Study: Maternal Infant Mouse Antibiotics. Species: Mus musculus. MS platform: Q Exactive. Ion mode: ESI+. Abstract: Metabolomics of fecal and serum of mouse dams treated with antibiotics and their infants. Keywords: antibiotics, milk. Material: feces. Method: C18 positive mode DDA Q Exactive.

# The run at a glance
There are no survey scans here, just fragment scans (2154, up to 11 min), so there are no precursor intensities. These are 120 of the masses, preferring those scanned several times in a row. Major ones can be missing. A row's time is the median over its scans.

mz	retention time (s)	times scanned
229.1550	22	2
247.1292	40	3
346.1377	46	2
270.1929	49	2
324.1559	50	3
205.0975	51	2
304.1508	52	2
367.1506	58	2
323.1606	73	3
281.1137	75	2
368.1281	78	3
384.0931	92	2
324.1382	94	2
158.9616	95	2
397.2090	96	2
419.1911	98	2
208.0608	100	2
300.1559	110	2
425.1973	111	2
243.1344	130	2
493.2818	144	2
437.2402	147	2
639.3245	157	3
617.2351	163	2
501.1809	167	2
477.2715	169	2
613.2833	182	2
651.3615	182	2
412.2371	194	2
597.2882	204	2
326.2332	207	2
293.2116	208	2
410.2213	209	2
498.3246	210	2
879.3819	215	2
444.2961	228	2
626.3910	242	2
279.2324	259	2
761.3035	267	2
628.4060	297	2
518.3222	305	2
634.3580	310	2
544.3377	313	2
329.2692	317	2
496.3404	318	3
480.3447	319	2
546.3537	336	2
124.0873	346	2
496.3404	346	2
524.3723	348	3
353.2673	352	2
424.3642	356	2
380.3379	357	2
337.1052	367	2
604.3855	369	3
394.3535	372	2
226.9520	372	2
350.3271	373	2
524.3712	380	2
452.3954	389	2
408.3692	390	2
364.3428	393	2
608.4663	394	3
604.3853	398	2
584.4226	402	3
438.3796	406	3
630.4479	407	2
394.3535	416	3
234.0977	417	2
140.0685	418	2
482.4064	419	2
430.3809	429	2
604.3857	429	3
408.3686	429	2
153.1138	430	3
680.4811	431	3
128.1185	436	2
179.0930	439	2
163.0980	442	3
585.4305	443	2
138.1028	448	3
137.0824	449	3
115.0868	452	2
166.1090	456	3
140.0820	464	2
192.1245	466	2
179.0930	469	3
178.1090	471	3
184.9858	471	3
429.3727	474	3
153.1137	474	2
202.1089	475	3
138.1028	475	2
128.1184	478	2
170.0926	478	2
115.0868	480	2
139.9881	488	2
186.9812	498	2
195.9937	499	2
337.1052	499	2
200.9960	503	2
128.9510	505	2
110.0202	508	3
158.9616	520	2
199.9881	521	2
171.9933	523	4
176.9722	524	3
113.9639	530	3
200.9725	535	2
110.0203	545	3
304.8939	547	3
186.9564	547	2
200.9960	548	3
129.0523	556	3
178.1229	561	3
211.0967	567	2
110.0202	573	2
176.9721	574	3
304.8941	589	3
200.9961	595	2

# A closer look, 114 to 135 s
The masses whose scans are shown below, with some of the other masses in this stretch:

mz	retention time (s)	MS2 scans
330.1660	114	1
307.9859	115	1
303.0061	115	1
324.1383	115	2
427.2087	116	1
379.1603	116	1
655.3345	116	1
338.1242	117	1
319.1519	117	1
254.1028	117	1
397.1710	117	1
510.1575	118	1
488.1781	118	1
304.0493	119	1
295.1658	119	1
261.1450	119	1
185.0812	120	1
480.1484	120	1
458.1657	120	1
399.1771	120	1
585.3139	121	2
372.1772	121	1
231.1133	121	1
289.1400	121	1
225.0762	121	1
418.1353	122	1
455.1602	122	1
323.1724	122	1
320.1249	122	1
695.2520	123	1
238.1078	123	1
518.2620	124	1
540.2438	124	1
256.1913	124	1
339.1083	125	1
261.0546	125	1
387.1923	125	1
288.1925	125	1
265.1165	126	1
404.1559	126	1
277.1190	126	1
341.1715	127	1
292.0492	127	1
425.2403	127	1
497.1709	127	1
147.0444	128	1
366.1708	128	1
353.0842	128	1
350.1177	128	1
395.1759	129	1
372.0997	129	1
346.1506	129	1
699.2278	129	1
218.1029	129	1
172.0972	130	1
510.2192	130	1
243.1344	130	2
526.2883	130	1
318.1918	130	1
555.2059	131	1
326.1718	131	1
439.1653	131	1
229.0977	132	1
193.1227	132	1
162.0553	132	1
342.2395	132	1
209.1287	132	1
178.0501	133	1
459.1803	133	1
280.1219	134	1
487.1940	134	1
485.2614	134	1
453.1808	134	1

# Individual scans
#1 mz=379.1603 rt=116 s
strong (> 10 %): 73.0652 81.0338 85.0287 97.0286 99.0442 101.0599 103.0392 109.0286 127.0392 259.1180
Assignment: Fragments with one fitting formula: 127.0392 C6H7O3+, 109.0286 C6H5O2+, 103.0392 C4H7O3+, 101.0599 C5H9O2+, 99.0442 C5H7O2+, 97.0286 C5H5O2+, 85.0287 C4H5O2+, 81.0338 C5H5O+, 73.0652 C4H9O+.

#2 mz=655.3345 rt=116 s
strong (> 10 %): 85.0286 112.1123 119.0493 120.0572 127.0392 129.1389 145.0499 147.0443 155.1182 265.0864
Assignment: Ion formula probably C34H47N4O9+. A better scan would help confirm this.
Assigned peaks: m/z 85.0286 C4H5O2+ | m/z 112.1123 C7H14N+ | m/z 119.0493 C8H7O+ | m/z 120.0572 C8H8O+• | m/z 127.0392 C6H7O3+ | m/z 129.1389 C7H17N2+ | m/z 145.0499 C6H9O4+ | m/z 147.0443 C9H7O2+ | m/z 155.1182 C8H15N2O+ | m/z 265.0864 C17H13O3+

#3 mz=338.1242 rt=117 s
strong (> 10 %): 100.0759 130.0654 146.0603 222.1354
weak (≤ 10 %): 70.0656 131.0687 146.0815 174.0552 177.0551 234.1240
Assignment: Likely formula C16H19NO7 ([M+H]+, ion C16H20NO7+).
Assigned peaks: m/z 70.0656 C4H8N+ | m/z 100.0759 C5H10NO+ | m/z 130.0654 C9H8N+ | m/z 146.0603 C9H8NO+ | m/z 146.0815 C6H12NO3+ | m/z 174.0552 C10H8NO2+ | m/z 177.0551 C10H9O3+

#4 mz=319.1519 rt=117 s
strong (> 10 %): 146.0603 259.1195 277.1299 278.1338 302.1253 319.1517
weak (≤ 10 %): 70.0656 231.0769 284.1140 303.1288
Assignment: Ion formula probably C14H19N6O3+. A better scan would help confirm this.
Assigned peaks: m/z 70.0656 C4H8N+ | m/z 146.0603 C9H8NO+ | m/z 231.0769 C12H11N2O3+ (C2H8N4 lost) | m/z 259.1195 C13H15N4O2+ (CH4N2O lost) | m/z 277.1299 C13H17N4O3+ (CH2N2 lost) | m/z 284.1140 C14H14N5O2+ (H2O + NH3 lost) | m/z 302.1253 C14H16N5O3+ (NH3 lost) | m/z 319.1517 C14H19N6O3+ (precursor)

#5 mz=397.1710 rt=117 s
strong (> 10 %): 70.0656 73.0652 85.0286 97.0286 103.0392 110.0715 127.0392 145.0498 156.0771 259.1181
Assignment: Neutral losses: C12H20O10 to 73.0652. Fragments with one fitting formula: 156.0771 C6H10N3O2+, 145.0498 C6H9O4+, 127.0392 C6H7O3+, 110.0715 C5H8N3+, 103.0392 C4H7O3+, 97.0286 C5H5O2+, 85.0286 C4H5O2+, 73.0652 C4H9O+, 70.0656 C4H8N+. Commonly read as 110.0715 (histidine immonium), 70.0656 (proline immonium), though other structures fit.

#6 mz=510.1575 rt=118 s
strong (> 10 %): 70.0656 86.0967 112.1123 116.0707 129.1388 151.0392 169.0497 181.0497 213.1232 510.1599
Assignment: Fragments with one fitting formula: 169.0497 C8H9O4+, 129.1388 C7H17N2+, 116.0707 C5H10NO2+, 112.1123 C7H14N+, 86.0967 C5H12N+, 70.0656 C4H8N+. Commonly read as 70.0656 (proline immonium), though other structures fit. Candidate ion formulas, none certain: C18H28N3O14+ 0.31.

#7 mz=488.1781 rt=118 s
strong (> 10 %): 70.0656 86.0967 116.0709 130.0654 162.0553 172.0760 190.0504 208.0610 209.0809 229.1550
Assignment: Fragments with one fitting formula: 130.0654 C9H8N+, 116.0709 C5H10NO2+, 86.0967 C5H12N+, 70.0656 C4H8N+. Commonly read as 130.0654 (indole methylene), 86.0967 (leucine or isoleucine immonium), 70.0656 (proline immonium), though other structures fit.

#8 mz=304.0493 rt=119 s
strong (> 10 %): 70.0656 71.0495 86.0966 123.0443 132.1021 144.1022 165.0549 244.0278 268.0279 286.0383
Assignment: Ion formula probably C11H14NO7S+.
Assigned peaks: m/z 70.0656 C4H8N+ | m/z 71.0495 C4H7O+ | m/z 123.0443 C7H7O2+ | m/z 165.0549 C9H9O3+ | m/z 244.0278 C9H10NO5S+ (C2H4O2 lost) | m/z 268.0279 C11H10NO5S+ (2 H2O lost) | m/z 286.0383 C11H12NO6S+ (H2O lost)

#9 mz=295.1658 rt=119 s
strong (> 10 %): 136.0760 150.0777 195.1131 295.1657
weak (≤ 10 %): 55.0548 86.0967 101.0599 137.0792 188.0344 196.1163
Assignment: Likely formula C15H22N2O4 ([M+H]+, ion C15H23N2O4+). Class: Carboxylic acids and derivatives.
Possible structures for C15H22N2O4 [M+H]+ (probability): H-Tyr-Ile-OH, CCC(C)C(NC(=O)C(N)Cc1ccc(O)cc1)C(=O)O (15%) | H-Tyr-Leu-OH, CC(C)CC(NC(=O)C(N)Cc1ccc(O)cc1)C(=O)O (9%) | other (76%)
Assigned peaks: m/z 55.0548 C4H7+ | m/z 86.0967 C5H12N+ | m/z 101.0599 C5H9O2+ | m/z 136.0760 C8H10NO+ | m/z 195.1131 C10H15N2O2+ | m/z 295.1657 C15H23N2O4+ (precursor)

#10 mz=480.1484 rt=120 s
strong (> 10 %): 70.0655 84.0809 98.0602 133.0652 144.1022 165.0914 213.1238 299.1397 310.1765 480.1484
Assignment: Fragments with one fitting formula: 165.0914 C10H13O2+, 144.1022 C7H14NO2+, 98.0602 C5H8NO+, 84.0809 C5H10N+, 70.0655 C4H8N+. Commonly read as 84.0809 (lysine or pipecolate immonium), 70.0655 (proline immonium), though other structures fit.

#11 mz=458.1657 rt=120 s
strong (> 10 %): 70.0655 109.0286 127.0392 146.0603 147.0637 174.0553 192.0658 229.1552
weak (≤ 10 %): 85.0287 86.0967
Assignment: Ion formula probably C20H28NO11+.
Assigned peaks: m/z 70.0655 C4H8N+ | m/z 85.0287 C4H5O2+ | m/z 86.0967 C5H12N+ | m/z 109.0286 C6H5O2+ | m/z 127.0392 C6H7O3+ | m/z 146.0603 C9H8NO+ | m/z 174.0553 C10H8NO2+ | m/z 192.0658 C10H10NO3+

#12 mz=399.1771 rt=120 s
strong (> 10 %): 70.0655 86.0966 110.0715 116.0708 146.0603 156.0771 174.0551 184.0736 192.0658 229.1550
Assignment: Fragments with one fitting formula: 156.0771 C6H10N3O2+, 116.0708 C5H10NO2+, 110.0715 C5H8N3+, 86.0966 C5H12N+, 70.0655 C4H8N+. Commonly read as 110.0715 (histidine immonium), 70.0655 (proline immonium), though other structures fit.

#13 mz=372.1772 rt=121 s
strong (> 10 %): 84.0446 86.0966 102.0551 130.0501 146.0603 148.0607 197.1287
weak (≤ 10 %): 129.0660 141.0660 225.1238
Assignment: Likely formula C16H25N3O7 ([M+H]+, ion C16H26N3O7+). Class: Polypeptides.
Possible structures (probability): CC(C)CC(NC(=O)C1CCC(=O)N1)C(=O)NC(CCC(=O)O)C(=O)O as [M+H]+ (in silico) (15%) | Glu-Leu-Glu, CC(C)CC(NC(=O)C(N)CCC(=O)O)C(=O)NC(CCC(=O)O)C(=O)O as [M+H-H2O]+ (10%) | other (75%)
Assigned peaks: m/z 84.0446 C4H6NO+ | m/z 86.0966 C5H12N+ | m/z 102.0551 C4H8NO2+ | m/z 129.0660 C5H9N2O2+ | m/z 130.0501 C5H8NO3+ | m/z 141.0660 C6H9N2O2+ | m/z 146.0603 C9H8NO+ | m/z 148.0607 C5H10NO4+ | m/z 197.1287 C10H17N2O2+ | m/z 225.1238 C11H17N2O3+

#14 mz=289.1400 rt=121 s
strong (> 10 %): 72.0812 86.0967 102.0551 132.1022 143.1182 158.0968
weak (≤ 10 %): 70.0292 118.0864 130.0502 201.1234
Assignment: Likely formula C12H20N2O6 ([M+H]+, ion C12H21N2O6+). Class: Carboxylic acids and derivatives.
Assigned peaks: m/z 70.0292 C3H4NO+ | m/z 72.0812 C4H10N+ | m/z 86.0967 C5H12N+ | m/z 102.0551 C4H8NO2+ | m/z 118.0864 C5H12NO2+ | m/z 130.0502 C5H8NO3+ | m/z 132.1022 C6H14NO2+ | m/z 143.1182 C7H15N2O+ | m/z 158.0968 C11H12N+ | m/z 201.1234 C9H17N2O3+ (C3H4O3 lost)

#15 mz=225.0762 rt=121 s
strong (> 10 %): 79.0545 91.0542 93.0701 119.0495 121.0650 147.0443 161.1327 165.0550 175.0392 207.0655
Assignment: The ion is C11H13O5+. Class: Cinnamic acids and derivatives.
Assigned peaks: m/z 79.0545 C6H7+ | m/z 91.0542 C7H7+ | m/z 93.0701 C7H9+ | m/z 119.0495 C8H7O+ | m/z 121.0650 C8H9O+ | m/z 147.0443 C9H7O2+ (C2H6O3 lost) | m/z 165.0550 C9H9O3+ (C2H4O2 lost) | m/z 175.0392 C10H7O3+ | m/z 207.0655 C11H11O4+ (H2O lost)

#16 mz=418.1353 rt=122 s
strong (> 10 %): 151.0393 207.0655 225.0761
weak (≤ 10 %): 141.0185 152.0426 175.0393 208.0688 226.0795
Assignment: Ion C17H24NO11+; neutral C17H20O11, RDBE 8; structure open.
Assigned peaks: m/z 141.0185 C6H5O4+ | m/z 151.0393 C8H7O3+ | m/z 175.0393 C10H7O3+ | m/z 207.0655 C11H11O4+ | m/z 225.0761 C11H13O5+

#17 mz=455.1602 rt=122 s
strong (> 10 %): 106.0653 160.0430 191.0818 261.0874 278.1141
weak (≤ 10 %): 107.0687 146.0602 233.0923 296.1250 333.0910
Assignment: Likely formula C19H26N4O7S ([M+H]+, ion C19H27N4O7S+).
Possible structures for C19H26N4O7S [M+H]+ (probability): CC1(C)SC(C(NC(=O)C(N)c2ccccc2)C(=O)NC(CO)C(=O)O)NC1C(=O)O (in silico) (18%) | other (82%)
Assigned peaks: m/z 106.0653 C7H8N+ | m/z 146.0602 C9H8NO+ | m/z 160.0430 C6H10NO2S+ | m/z 191.0818 C10H11N2O2+ | m/z 233.0923 C12H13N2O3+ | m/z 278.1141 C13H16N3O4+ | m/z 296.1250 C13H18N3O5+ | m/z 333.0910 C16H17N2O4S+

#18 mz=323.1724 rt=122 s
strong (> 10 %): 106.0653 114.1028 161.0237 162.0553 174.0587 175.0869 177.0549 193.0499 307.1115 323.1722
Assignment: Likely formula C15H22N4O4 ([M+H]+, ion C15H23N4O4+).
Assigned peaks: m/z 106.0653 C7H8N+ | m/z 114.1028 C5H12N3+ | m/z 161.0237 C9H5O3+ | m/z 162.0553 C9H8NO2+ | m/z 175.0869 C10H11N2O+ | m/z 177.0549 C10H9O3+ | m/z 193.0499 C10H9O4+ | m/z 323.1722 C15H23N4O4+ (precursor)

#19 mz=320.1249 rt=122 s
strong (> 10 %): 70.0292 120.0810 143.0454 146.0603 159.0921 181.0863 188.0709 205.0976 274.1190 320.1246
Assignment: [M+H]+ of C15H17N3O5; a weak lead is aspartyltryptophan, NC(CC(=O)O)C(=O)NC(Cc1c[nH]c2ccccc12)C(=O)O or something close to it. Class: Carboxylic acids and derivatives.
Possible structures for C15H17N3O5 [M+H]+ (probability): aspartyltryptophan, NC(CC(=O)O)C(=O)NC(Cc1c[nH]c2ccccc12)C(=O)O (6%) | NC(CC(=O)NC(Cc1c[nH]c2ccccc12)C(=O)O)C(=O)O (4%) | other (90%)
Assigned peaks: m/z 70.0292 C3H4NO+ | m/z 120.0810 C8H10N+ | m/z 143.0454 C5H7N2O3+ | m/z 146.0603 C9H8NO+ | m/z 159.0921 C10H11N2+ | m/z 181.0863 C10H13O3+ | m/z 188.0709 C11H10NO2+ | m/z 205.0976 C11H13N2O2+ | m/z 274.1190 C14H16N3O3+ (CH2O2 lost) | m/z 320.1246 C15H18N3O5+ (precursor)

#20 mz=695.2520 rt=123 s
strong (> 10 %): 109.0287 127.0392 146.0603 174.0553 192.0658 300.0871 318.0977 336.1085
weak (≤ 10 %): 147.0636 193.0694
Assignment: Fragments with one fitting formula: 127.0392 C6H7O3+, 109.0287 C6H5O2+.

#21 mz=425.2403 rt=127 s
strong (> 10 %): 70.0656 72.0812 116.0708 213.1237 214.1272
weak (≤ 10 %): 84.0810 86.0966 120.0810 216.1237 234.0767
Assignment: The ion is C20H33N4O6+. Class: Polypeptides.
Assigned peaks: m/z 70.0656 C4H8N+ | m/z 72.0812 C4H10N+ | m/z 116.0708 C5H10NO2+ | m/z 213.1237 C10H17N2O3+ | m/z 216.1237 C10H18NO4+ | m/z 234.0767 C12H12NO4+

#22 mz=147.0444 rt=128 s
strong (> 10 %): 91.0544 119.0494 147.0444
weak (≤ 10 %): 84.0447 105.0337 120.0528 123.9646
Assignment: The ion is C9H7O2+. A better scan would help confirm this.
Assigned peaks: m/z 91.0544 C7H7+ (C2O2 lost) | m/z 105.0337 C7H5O+ (C2H2O lost) | m/z 119.0494 C8H7O+ (CO lost) | m/z 147.0444 C9H7O2+ (precursor)

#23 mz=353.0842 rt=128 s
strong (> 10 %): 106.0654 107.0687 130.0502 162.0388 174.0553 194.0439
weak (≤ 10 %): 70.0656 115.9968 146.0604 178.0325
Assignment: Fragments with one fitting formula: 130.0502 C5H8NO3+, 106.0654 C7H8N+, 70.0656 C4H8N+.

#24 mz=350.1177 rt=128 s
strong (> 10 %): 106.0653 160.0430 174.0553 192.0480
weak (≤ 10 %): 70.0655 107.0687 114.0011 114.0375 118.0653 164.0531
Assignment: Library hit: Ampicillin; C16H19N3O4S; [M+H]+; CC1(C)SC2C(NC(=O)C(N)c3ccccc3)C(=O)N2C1C(=O)O. Belongs to Organoheterocyclic compounds / Lactams.
Assigned peaks: m/z 70.0655 C4H8N+ | m/z 106.0653 C7H8N+ | m/z 114.0011 C4H4NOS+ | m/z 114.0375 C5H8NS+ | m/z 118.0653 C8H8N+ | m/z 160.0430 C6H10NO2S+ | m/z 164.0531 C9H10NS+ | m/z 174.0553 C10H8NO2+ | m/z 192.0480 C10H10NOS+

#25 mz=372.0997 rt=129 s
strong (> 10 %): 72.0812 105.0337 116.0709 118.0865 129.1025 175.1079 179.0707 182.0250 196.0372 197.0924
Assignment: Appears at about the same time as scan 24, and the two masses fit one molecule, C16H19N3O4S, as [M+H]+ there and [M+Na]+ here. Likely Ampicillin, CC1(C)SC2C(NC(=O)C(N)c3ccccc3)C(=O)N2C1C(=O)O or a close isomer (C16H19N3O4S, [M+Na]+). Class: Lactams. A better scan would help confirm this.
Assigned peaks: m/z 72.0812 C4H10N+ | m/z 105.0337 C7H5O+ | m/z 116.0709 C5H10NO2+ | m/z 118.0865 C5H12NO2+ | m/z 129.1025 C6H13N2O+ | m/z 175.1079 C7H15N2O3+ | m/z 179.0707 C10H11O3+ | m/z 196.0372 C10H7NNaO2+ | m/z 197.0924 C9H13N2O3+

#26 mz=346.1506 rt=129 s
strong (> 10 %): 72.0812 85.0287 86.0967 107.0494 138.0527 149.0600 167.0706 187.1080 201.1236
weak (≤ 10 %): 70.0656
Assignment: The ion is C15H24NO8+.
Assigned peaks: m/z 85.0287 C4H5O2+ | m/z 107.0494 C7H7O+ | m/z 149.0600 C9H9O2+ | m/z 167.0706 C9H11O3+

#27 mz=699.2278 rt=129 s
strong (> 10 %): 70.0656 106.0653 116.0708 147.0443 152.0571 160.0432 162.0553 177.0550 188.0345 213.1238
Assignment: Elutes with scan 24, and together they fit one molecule, C16H19N3O4S, as [M+H]+ there and [2M+H]+ here. From this scan alone: Likely CC1(C)SC(C(NC(=O)C(N)c2ccccc2)C(=O)NC(C(=O)NC2C(=O)N3C2SC(C)(C)C3C(=O)O)c2ccccc2)NC1C(=O)O or a close isomer (C32H38N6O8S2, [M+H]+).
Assigned peaks: m/z 70.0656 C4H8N+ | m/z 106.0653 C7H8N+ | m/z 116.0708 C5H10NO2+ | m/z 160.0432 C6H10NO2S+ | m/z 162.0553 C9H8NO2+ | m/z 213.1238 C10H17N2O3+

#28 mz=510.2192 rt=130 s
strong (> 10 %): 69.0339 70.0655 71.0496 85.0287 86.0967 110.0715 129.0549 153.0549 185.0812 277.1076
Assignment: The ion is C21H36NO13+.
Assigned peaks: m/z 69.0339 C4H5O+ | m/z 71.0496 C4H7O+ | m/z 85.0287 C4H5O2+ | m/z 129.0549 C6H9O3+ | m/z 153.0549 C8H9O3+ | m/z 185.0812 C9H13O4+ | m/z 277.1076 C15H17O5+

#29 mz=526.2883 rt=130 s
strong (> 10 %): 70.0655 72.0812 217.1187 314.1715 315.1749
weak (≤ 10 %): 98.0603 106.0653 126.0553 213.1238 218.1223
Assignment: Ion formula probably C24H40N5O8+.
Assigned peaks: m/z 70.0655 C4H8N+ | m/z 72.0812 C4H10N+ | m/z 98.0603 C5H8NO+ | m/z 106.0653 C7H8N+ | m/z 126.0553 C6H8NO2+ | m/z 213.1238 C10H17N2O3+ | m/z 217.1187 C9H17N2O4+ | m/z 314.1715 C14H24N3O5+

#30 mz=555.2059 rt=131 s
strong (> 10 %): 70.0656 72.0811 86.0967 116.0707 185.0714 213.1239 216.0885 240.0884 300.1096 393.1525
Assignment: Neutral losses: C6H10O5 to 393.1525. Fragments with one fitting formula: 116.0707 C5H10NO2+, 86.0967 C5H12N+, 72.0811 C4H10N+, 70.0656 C4H8N+. Commonly read as 86.0967 (leucine or isoleucine immonium), 70.0656 (proline immonium), though other structures fit.

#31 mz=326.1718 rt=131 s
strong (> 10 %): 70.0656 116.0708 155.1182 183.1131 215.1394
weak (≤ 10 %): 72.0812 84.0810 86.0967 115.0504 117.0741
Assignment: The ion is C15H24N3O5+. Class: Carboxylic acids and derivatives.
Possible structures (probability): Glu-Val-Pro, CC(C)C(NC(=O)C(N)CCC(=O)O)C(=O)N1CCCC1C(=O)O as [M+H-H2O]+ (10%) | CC(C)C(NC(=O)C1CCC(=O)N1)C(=O)N1CCCC1C(=O)O as [M+H]+ (in silico) (7%) | other (83%)
Assigned peaks: m/z 70.0656 C4H8N+ | m/z 72.0812 C4H10N+ | m/z 84.0810 C5H10N+ | m/z 86.0967 C5H12N+ | m/z 115.0504 C4H7N2O2+ | m/z 116.0708 C5H10NO2+ | m/z 155.1182 C8H15N2O+ | m/z 183.1131 C9H15N2O2+ | m/z 215.1394 C10H19N2O3+

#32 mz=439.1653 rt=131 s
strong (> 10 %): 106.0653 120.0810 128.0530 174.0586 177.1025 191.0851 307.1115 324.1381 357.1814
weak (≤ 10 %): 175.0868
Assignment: Likely formula C19H26N4O6S ([M+H]+, ion C19H27N4O6S+). Class: Carboxylic acids and derivatives.
Assigned peaks: m/z 106.0653 C7H8N+ | m/z 120.0810 C8H10N+ | m/z 128.0530 C6H10NS+ | m/z 174.0586 C7H12NO2S+ | m/z 175.0868 C10H11N2O+ | m/z 177.1025 C10H13N2O+ | m/z 307.1115 C15H19N2O3S+ | m/z 324.1381 C15H22N3O3S+

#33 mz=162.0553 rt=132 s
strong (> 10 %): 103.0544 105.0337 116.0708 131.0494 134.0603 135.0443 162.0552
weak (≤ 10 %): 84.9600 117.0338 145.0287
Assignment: The ion is C9H8NO2+.
Assigned peaks: m/z 103.0544 C8H7+ (CHNO2 lost) | m/z 105.0337 C7H5O+ (C2H3NO lost) | m/z 117.0338 C8H5O+ (CH3NO lost) | m/z 134.0603 C8H8NO+ (CO lost) | m/z 135.0443 C8H7O2+ (HCN lost) | m/z 145.0287 C9H5O2+ (NH3 lost) | m/z 162.0552 C9H8NO2+ (precursor)

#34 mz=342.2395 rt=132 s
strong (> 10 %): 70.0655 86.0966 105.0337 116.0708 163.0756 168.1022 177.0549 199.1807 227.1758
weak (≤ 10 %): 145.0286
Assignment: [M+H]+ of C17H31N3O4; a weak lead is Ile-Ile-Pro, CCC(C)C(N)C(=O)NC(C(=O)N1CCCC1C(=O)O)C(C)CC or something close to it.
Possible structures for C17H31N3O4 [M+H]+ (probability): Ile-Ile-Pro, CCC(C)C(N)C(=O)NC(C(=O)N1CCCC1C(=O)O)C(C)CC (6%) | Ile-Leu-Pro, CCC(C)C(N)C(=O)NC(CC(C)C)C(=O)N1CCCC1C(=O)O (4%) | other (90%)
Assigned peaks: m/z 70.0655 C4H8N+ | m/z 86.0966 C5H12N+ | m/z 105.0337 C7H5O+ | m/z 116.0708 C5H10NO2+ | m/z 145.0286 C9H5O2+ | m/z 163.0756 C10H11O2+ | m/z 168.1022 C9H14NO2+ | m/z 177.0549 C10H9O3+ | m/z 199.1807 C11H23N2O+ | m/z 227.1758 C12H23N2O2+

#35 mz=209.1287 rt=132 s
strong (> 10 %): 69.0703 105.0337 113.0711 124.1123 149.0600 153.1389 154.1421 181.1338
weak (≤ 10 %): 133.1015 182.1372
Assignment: Ion formula probably C11H17N2O2+.
Assigned peaks: m/z 69.0703 C5H9+ | m/z 105.0337 C7H5O+ | m/z 113.0711 C5H9N2O+ (C6H8O lost) | m/z 124.1123 C8H14N+ (C3H3NO2 lost) | m/z 133.1015 C10H13+ (CH4N2O2 lost) | m/z 149.0600 C9H9O2+ (C2H8N2 lost) | m/z 153.1389 C9H17N2+ (C2O2 lost) | m/z 181.1338 C10H17N2O+ (CO lost)

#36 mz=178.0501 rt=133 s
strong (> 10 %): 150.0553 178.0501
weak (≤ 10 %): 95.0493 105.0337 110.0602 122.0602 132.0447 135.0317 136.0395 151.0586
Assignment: Likely formula C9H7NO3 ([M+H]+, ion C9H8NO3+).
Possible structures for C9H7NO3 [M+H]+ (probability): 5-Methoxyisatin, COc1ccc2c(c1)C(=O)C(=O)N2 (18%) | other (82%)
Assigned peaks: m/z 95.0493 C6H7O+ (C3HNO2 lost) | m/z 122.0602 C7H8NO+ (C2O2 lost) | m/z 150.0553 C8H8NO2+ (CO lost) | m/z 178.0501 C9H8NO3+ (precursor)

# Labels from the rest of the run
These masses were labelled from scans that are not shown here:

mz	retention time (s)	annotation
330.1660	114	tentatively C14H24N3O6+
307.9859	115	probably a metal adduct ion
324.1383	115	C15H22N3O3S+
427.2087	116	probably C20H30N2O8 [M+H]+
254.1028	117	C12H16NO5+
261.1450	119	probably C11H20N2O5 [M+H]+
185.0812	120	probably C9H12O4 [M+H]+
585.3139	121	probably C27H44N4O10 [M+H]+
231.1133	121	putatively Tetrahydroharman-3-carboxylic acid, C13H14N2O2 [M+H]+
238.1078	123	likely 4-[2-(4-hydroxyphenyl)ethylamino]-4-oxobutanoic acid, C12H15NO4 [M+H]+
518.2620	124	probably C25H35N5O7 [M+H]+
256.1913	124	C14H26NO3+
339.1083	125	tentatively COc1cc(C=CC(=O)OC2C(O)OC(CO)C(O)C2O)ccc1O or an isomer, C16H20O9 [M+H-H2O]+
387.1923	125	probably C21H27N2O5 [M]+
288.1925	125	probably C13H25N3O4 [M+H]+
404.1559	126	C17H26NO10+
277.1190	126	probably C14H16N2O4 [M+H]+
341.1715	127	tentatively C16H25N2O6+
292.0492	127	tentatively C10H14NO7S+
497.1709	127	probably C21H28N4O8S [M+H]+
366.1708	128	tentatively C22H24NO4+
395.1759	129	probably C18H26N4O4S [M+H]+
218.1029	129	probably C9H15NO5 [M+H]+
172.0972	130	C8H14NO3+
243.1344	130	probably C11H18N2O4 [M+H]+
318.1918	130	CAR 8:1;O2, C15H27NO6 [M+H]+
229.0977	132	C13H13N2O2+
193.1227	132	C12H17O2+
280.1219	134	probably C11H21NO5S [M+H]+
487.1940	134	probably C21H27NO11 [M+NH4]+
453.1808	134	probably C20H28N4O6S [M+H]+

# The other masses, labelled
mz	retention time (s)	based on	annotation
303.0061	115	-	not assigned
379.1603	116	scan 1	not assigned
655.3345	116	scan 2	tentatively C34H47N4O9+
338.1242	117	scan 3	probably C16H19NO7 [M+H]+
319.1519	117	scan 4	tentatively C14H19N6O3+
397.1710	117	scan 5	not assigned
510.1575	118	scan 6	not assigned
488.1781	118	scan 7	not assigned
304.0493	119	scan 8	tentatively C11H14NO7S+
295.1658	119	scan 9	probably C15H22N2O4 [M+H]+
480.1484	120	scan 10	not assigned
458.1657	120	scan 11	tentatively C20H28NO11+
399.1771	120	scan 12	not assigned
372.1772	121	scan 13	probably C16H25N3O7 [M+H]+
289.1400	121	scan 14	probably C12H20N2O6 [M+H]+
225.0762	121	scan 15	C11H13O5+
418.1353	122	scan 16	C17H24NO11+
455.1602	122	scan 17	probably C19H26N4O7S [M+H]+
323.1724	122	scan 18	probably C15H22N4O4 [M+H]+
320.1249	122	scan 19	tentatively aspartyltryptophan or an isomer, C15H17N3O5 [M+H]+
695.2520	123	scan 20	not assigned
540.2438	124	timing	probably [M+Na]+ of the molecule that gives 518.2620 (C25H35N5O7)
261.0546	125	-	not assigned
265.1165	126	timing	probably [M+Na]+ of the molecule that gives 243.1344 (C11H18N2O4)
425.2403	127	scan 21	C20H33N4O6+
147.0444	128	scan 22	probably C9H7O2+
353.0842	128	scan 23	not assigned
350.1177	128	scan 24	putatively Ampicillin, C16H19N3O4S [M+H]+
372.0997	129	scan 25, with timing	probably [M+Na]+ of the molecule that gives 350.1177 (putatively Ampicillin)
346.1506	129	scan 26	C15H24NO8+
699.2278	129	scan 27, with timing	likely CC1(C)SC(C(NC(=O)C(N)c2ccccc2)C(=O)NC(C(=O)NC2C(=O)N3C2SC(C)(C)C3C(=O)O)c2ccccc2)NC1C(=O)O or an isomer, C32H38N6O8S2 [M+H]+, though it may just be [2M+H]+ of the molecule that gives 350.1177 (putatively Ampicillin)
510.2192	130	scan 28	C21H36NO13+
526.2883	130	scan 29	tentatively C24H40N5O8+
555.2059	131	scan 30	not assigned
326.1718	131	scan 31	C15H24N3O5+
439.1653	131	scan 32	probably C19H26N4O6S [M+H]+
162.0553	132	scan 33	C9H8NO2+
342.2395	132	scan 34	tentatively Ile-Ile-Pro or an isomer, C17H31N3O4 [M+H]+
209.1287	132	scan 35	tentatively C11H17N2O2+
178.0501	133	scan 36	probably C9H7NO3 [M+H]+
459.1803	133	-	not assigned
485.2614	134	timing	probably [2M+H]+ of the molecule that gives 243.1344 (C11H18N2O4)

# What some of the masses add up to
- At 124 s, 2 masses probably come from one molecule, C25H35N5O7: 518.2620 [M+H]+ and 540.2438 [M+Na]+.
- At 128 s, 2 masses probably come from one molecule, putatively Ampicillin (C16H19N3O4S): 350.1177 [M+H]+ and 372.0997 [M+Na]+.
- At 130 s, 3 masses probably come from one molecule, C11H18N2O4: 243.1344 [M+H]+, 265.1165 [M+Na]+ and 485.2614 [2M+H]+.